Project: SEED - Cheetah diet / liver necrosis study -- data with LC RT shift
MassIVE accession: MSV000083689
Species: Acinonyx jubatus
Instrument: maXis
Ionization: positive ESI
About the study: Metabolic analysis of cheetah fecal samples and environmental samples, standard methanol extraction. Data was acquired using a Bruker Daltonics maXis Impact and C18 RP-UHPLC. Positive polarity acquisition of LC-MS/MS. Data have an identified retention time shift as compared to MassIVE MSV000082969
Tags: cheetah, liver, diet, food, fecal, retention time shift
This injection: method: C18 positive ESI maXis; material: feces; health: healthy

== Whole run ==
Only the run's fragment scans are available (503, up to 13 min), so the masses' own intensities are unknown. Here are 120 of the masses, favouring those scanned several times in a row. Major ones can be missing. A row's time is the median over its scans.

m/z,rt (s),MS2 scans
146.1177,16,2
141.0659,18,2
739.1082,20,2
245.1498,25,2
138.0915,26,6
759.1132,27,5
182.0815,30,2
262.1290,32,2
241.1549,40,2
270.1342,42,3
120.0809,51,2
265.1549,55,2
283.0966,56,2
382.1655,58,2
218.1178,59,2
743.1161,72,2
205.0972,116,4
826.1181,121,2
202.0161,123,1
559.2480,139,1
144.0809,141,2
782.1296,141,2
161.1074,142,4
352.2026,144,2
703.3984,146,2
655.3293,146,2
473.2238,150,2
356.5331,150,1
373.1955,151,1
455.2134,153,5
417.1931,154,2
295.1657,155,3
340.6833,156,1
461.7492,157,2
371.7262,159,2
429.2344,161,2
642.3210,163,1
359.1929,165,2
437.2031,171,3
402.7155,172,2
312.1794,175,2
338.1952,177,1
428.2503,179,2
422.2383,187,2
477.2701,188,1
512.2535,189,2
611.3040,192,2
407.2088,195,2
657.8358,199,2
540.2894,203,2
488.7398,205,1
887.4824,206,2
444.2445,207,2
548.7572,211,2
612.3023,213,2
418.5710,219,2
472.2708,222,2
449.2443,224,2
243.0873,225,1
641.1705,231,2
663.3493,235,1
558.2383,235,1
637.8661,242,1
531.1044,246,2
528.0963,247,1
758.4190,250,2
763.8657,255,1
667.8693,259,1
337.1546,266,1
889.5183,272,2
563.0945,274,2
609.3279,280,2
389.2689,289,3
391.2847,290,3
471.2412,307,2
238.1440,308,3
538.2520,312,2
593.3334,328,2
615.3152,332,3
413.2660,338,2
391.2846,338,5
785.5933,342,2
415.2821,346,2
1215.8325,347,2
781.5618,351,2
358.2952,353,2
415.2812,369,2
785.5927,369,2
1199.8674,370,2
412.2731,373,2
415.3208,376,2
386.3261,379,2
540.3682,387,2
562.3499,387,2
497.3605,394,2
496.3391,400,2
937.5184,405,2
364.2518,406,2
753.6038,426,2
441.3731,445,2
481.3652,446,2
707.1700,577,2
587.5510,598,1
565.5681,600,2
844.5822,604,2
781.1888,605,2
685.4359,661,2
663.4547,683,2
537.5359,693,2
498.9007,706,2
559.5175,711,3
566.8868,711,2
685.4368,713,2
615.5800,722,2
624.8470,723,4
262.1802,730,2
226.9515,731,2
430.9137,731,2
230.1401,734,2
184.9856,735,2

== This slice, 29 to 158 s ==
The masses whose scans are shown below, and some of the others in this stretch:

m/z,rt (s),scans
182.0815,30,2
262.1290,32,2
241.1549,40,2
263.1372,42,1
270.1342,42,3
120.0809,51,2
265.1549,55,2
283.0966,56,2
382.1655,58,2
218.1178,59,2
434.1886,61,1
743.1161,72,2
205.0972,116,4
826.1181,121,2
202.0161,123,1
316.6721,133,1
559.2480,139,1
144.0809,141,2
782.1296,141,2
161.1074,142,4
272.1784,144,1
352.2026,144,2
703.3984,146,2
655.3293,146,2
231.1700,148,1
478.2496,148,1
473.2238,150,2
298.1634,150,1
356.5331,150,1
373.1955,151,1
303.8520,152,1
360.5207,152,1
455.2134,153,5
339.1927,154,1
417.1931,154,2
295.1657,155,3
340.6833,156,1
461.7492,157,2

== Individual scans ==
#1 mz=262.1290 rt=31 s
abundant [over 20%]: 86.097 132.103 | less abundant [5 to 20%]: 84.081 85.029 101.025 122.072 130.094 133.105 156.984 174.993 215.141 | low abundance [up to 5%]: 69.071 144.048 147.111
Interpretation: Ion formula probably C11H20NO6+. Confidence 0.62.
Peak formulas, by exact mass: 132.103 = C6H14NO2+; 86.097 = C5H12N+; 85.029 = C4H5O2+; 84.081 = C5H10N+; 69.071 = C5H9+

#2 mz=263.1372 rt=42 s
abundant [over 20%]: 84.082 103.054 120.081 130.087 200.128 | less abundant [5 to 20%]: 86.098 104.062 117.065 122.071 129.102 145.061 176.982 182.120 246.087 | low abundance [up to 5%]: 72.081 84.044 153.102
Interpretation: Low-mass fragments fit 145.061 C5H9N2O3+, 130.087 C6H12NO2+, 120.081 C8H10N+, 103.054 C8H7+, 84.082 C5H10N+. No formula scored well. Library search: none.

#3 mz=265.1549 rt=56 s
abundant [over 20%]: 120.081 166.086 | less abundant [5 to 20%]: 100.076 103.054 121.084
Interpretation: [M+H]+ of C14H20N2O3; a weak lead is 2-(5-aminopentanoylamino)-3-phenylpropanoic acid, NCCCCC(=O)NC(Cc1ccccc1)C(=O)O or something close to it. Confidence 0.52. Likely class: Carboxylic acids and derivatives.
Peak formulas, by exact mass: 166.086 = C9H12NO2+; 120.081 = C8H10N+; 103.054 = C8H7+; 100.076 = C5H10NO+
Structure candidates for C14H20N2O3 [M+H]+, most likely first: 2-(5-aminopentanoylamino)-3-phenylpropanoic acid, NCCCCC(=O)NC(Cc1ccccc1)C(=O)O 0.24; 2-(4-aminopentanoylamino)-3-phenylpropanoic acid, CC(N)CCC(=O)NC(Cc1ccccc1)C(=O)O 0.11; 2-[(4-amino-2-methylbutanoyl)amino]-3-phenylpropanoic acid, CC(CCN)C(=O)NC(Cc1ccccc1)C(=O)O 0.04; other 0.61

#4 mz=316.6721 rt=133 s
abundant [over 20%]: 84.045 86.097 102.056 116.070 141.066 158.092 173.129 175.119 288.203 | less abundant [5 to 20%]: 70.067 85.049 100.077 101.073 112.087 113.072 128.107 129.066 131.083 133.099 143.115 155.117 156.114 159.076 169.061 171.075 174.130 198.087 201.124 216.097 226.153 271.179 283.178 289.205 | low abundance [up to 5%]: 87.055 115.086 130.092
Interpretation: Low-mass fragments fit 116.070 C5H10NO2+, 102.056 C4H8NO2+, 86.097 C5H12N+, 84.045 C4H6NO+. No formula scored well. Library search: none.

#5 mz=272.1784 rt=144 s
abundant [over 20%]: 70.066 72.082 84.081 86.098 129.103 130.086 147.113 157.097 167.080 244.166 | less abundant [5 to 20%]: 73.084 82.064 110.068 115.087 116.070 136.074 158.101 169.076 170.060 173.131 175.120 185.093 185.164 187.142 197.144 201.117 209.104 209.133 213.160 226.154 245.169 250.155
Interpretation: Low-mass fragments fit 129.103 C6H13N2O+, 115.087 C5H11N2O+, 84.081 C5H10N+, 72.082 C4H10N+, 70.066 C4H8N+. No formula scored well. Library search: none.

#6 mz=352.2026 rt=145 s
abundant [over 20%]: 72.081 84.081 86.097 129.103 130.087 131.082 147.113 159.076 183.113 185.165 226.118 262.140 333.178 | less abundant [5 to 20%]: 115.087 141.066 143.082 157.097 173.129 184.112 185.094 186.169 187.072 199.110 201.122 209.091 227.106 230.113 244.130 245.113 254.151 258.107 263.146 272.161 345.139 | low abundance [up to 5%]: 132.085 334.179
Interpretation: Low-mass fragments fit 159.076 C6H11N2O3+, 147.113 C6H15N2O2+, 143.082 C6H11N2O2+, 141.066 C6H9N2O2+, 131.082 C5H11N2O2+, 130.087 C6H12NO2+, 129.103 C6H13N2O+, 115.087 C5H11N2O+, 86.097 C5H12N+, 84.081 C5H10N+, 72.081 C4H10N+. No formula scored well. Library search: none.

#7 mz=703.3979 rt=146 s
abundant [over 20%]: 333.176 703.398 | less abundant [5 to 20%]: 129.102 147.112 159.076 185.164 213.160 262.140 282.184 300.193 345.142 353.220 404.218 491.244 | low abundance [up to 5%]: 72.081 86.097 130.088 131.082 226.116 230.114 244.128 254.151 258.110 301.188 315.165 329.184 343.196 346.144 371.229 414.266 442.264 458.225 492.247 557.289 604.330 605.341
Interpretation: Ion C30H55N8O11+, likely [M+H]+ of C30H54N8O11; structure open. Confidence 0.88.
Peak formulas, by exact mass: 703.398 = precursor; 604.330 = C25H46N7O10+; 557.289 = C19H41N8O11+; 458.225 = C19H32N5O8+; 404.218 = C21H30N3O5+; 329.184 = C15H21N8O+; 254.151 = C12H20N3O3+; 244.128 = C10H18N3O4+; 230.114 = C9H16N3O4+; 213.160 = C11H21N2O2+; 185.164 = C10H21N2O+; 159.076 = C6H11N2O3+; 147.112 = C6H15N2O2+; 131.082 = C5H11N2O2+; 129.102 = C6H13N2O+; 86.097 = C5H12N+; 72.081 = C4H10N+
Structure candidates for C30H54N8O11 [M+H]+, most likely first: CC(C)CC(NC(=O)C(N)C(C)C)C(=O)NC(CO)C(=O)NC(C)C(=O)NC(C)C(=O)NC(CC(=O)O)C(=O)NC(CCCCN)C(=O)O (in silico) 0.08; CCC(C)C(NC(=O)C(N)C(C)C)C(=O)NC(CO)C(=O)NC(C)C(=O)NC(C)C(=O)NC(CC(=O)O)C(=O)NC(CCCCN)C(=O)O (in silico) 0.06; other 0.86

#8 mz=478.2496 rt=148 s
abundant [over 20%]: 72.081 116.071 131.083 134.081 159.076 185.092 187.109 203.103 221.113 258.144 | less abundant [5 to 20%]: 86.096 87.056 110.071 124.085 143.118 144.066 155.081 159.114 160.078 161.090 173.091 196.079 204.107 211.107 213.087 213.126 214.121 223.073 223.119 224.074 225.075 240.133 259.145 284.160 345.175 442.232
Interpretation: Low-mass fragments fit 159.076 C6H11N2O3+, 144.066 C6H10NO3+, 134.081 C5H12NO3+, 116.071 C5H10NO2+, 110.071 C5H8N3+, 87.056 C3H7N2O+, 86.096 C5H12N+, 72.081 C4H10N+. No formula scored well. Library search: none.

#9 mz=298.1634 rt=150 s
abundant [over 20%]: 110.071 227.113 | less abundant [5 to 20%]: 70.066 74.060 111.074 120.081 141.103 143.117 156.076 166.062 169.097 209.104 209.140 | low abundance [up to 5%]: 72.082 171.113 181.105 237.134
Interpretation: Low-mass fragments fit 141.103 C7H13N2O+, 120.081 C8H10N+, 110.071 C5H8N3+, 74.060 C3H8NO+, 70.066 C4H8N+. No formula scored well. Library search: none.

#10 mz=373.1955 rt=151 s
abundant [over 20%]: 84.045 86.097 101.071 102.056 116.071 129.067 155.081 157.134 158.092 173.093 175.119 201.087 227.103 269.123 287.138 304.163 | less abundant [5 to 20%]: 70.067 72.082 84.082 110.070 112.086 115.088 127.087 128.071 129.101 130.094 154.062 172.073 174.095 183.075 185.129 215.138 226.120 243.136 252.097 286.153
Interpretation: Low-mass fragments fit 158.092 C6H12N3O2+, 128.071 C6H10NO2+, 127.087 C6H11N2O+, 116.071 C5H10NO2+, 115.088 C5H11N2O+, 112.086 C5H10N3+, 102.056 C4H8NO2+, 101.071 C4H9N2O+, 86.097 C5H12N+, 84.082 C5H10N+, 84.045 C4H6NO+. No formula scored well. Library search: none.

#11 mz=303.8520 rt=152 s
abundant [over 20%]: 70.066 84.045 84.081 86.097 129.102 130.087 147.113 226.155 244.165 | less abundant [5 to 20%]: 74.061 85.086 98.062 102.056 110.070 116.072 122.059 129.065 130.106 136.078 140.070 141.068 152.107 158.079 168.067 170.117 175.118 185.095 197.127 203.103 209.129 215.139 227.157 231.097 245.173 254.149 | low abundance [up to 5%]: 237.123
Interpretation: Low-mass fragments fit 86.097 C5H12N+, 84.081 C5H10N+, 84.045 C4H6NO+, 74.061 C3H8NO+, 70.066 C4H8N+. No formula scored well. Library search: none.

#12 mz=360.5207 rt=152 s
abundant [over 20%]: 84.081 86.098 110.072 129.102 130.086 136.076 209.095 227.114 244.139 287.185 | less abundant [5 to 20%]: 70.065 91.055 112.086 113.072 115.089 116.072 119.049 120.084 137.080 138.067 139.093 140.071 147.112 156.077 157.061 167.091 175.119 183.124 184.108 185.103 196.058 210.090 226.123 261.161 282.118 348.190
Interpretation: Low-mass fragments fit 157.061 C6H9N2O3+, 140.071 C7H10NO2+, 130.086 C6H12NO2+, 112.086 C5H10N3+, 91.055 C7H7+, 84.081 C5H10N+, 70.065 C4H8N+. No formula scored well. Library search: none.

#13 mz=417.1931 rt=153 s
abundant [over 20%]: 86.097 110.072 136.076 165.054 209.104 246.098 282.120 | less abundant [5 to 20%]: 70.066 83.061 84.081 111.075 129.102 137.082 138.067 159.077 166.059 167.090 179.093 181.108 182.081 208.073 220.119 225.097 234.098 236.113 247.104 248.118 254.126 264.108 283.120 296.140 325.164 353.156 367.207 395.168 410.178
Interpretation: Low-mass fragments fit 86.097 C5H12N+, 84.081 C5H10N+. No formula scored well. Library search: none.

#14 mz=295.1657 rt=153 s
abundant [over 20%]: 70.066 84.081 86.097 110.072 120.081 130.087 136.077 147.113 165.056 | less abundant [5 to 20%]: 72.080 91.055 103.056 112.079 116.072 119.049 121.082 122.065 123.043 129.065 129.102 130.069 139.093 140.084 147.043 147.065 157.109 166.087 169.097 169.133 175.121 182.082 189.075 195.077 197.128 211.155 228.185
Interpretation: Ion C15H23N2O4+, likely [M+H]+ of C15H22N2O4; structure open. Confidence 0.80.
Peak formulas, by exact mass: 197.128 = C10H17N2O2+; 195.077 = C9H11N2O3+; 182.082 = C9H12NO3+; 169.133 = C9H17N2O+; 169.097 = C8H13N2O2+; 166.087 = C9H12NO2+; 165.056 = C9H9O3+; 147.113 = C6H15N2O2+; 147.065 = C6H11O4+; 136.077 = C8H10NO+; 130.087 = C6H12NO2+; 129.102 = C6H13N2O+; 129.065 = C5H9N2O2+; 120.081 = C8H10N+; 119.049 = C8H7O+; 116.072 = C5H10NO2+; 91.055 = C7H7+; 86.097 = C5H12N+; 84.081 = C5H10N+; 72.080 = C4H10N+; 70.066 = C4H8N+
Structure candidates for C15H22N2O4 [M+H]+, most likely first: H-Leu-Tyr-OH, CC(C)CC(N)C(=O)NC(Cc1ccc(O)cc1)C(=O)O 0.47; Ile-Tyr, CCC(C)C(N)C(=O)NC(Cc1ccc(O)cc1)C(=O)O 0.05; other 0.48

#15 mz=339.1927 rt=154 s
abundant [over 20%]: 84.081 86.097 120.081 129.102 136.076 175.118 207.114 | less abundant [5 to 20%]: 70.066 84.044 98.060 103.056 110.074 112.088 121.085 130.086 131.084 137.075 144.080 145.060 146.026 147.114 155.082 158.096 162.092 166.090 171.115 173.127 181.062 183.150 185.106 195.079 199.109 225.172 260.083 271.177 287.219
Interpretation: Low-mass fragments fit 158.096 C11H12N+, 145.060 C5H9N2O3+, 144.080 C10H10N+, 129.102 C6H13N2O+, 120.081 C8H10N+, 86.097 C5H12N+, 84.081 C5H10N+, 84.044 C4H6NO+, 70.066 C4H8N+. No formula scored well. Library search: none.

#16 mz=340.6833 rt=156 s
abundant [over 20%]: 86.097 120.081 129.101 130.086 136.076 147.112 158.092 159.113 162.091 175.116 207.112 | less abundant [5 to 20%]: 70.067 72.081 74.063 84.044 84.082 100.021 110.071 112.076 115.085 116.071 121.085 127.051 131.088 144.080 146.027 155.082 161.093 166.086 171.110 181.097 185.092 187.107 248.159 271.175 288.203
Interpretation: Low-mass fragments fit 136.076 C8H10NO+, 120.081 C8H10N+, 116.071 C5H10NO2+, 112.076 C6H10NO+, 110.071 C5H8N3+, 86.097 C5H12N+, 84.082 C5H10N+, 84.044 C4H6NO+, 72.081 C4H10N+. No formula scored well. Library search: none.

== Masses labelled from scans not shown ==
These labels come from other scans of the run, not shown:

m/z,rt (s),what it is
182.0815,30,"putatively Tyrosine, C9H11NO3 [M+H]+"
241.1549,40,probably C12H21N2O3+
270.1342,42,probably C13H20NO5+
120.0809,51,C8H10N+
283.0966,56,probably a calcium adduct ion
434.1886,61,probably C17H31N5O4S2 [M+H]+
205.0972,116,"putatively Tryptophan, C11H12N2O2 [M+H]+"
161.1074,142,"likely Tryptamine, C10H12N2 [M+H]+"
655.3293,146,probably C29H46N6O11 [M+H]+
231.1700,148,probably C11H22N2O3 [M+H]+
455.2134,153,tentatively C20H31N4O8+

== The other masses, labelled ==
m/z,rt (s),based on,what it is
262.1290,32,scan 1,tentatively C11H20NO6+
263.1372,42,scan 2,unknown
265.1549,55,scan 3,"tentatively 2-(5-aminopentanoylamino)-3-phenylpropanoic acid or an isomer, C14H20N2O3 [M+H]+"
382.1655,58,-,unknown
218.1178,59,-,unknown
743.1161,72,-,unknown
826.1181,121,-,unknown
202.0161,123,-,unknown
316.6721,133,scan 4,unknown
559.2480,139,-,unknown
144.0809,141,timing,probably [M+H-NH3]+ of the molecule that gives 161.1074 (likely Tryptamine)
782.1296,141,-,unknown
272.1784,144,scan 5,unknown
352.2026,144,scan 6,unknown
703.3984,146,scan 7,probably C30H54N8O11 [M+H]+
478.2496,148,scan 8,unknown
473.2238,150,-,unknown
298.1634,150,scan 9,unknown
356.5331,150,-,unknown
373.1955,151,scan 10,unknown
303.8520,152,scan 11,unknown
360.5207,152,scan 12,unknown
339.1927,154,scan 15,unknown
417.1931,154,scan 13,unknown
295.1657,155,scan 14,probably C15H22N2O4 [M+H]+
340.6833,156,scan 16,unknown
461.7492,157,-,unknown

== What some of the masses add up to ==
- At 142 s, 2 masses probably come from one molecule, likely Tryptamine (C10H12N2): 161.1074 [M+H]+ and 144.0809 [M+H-NH3]+.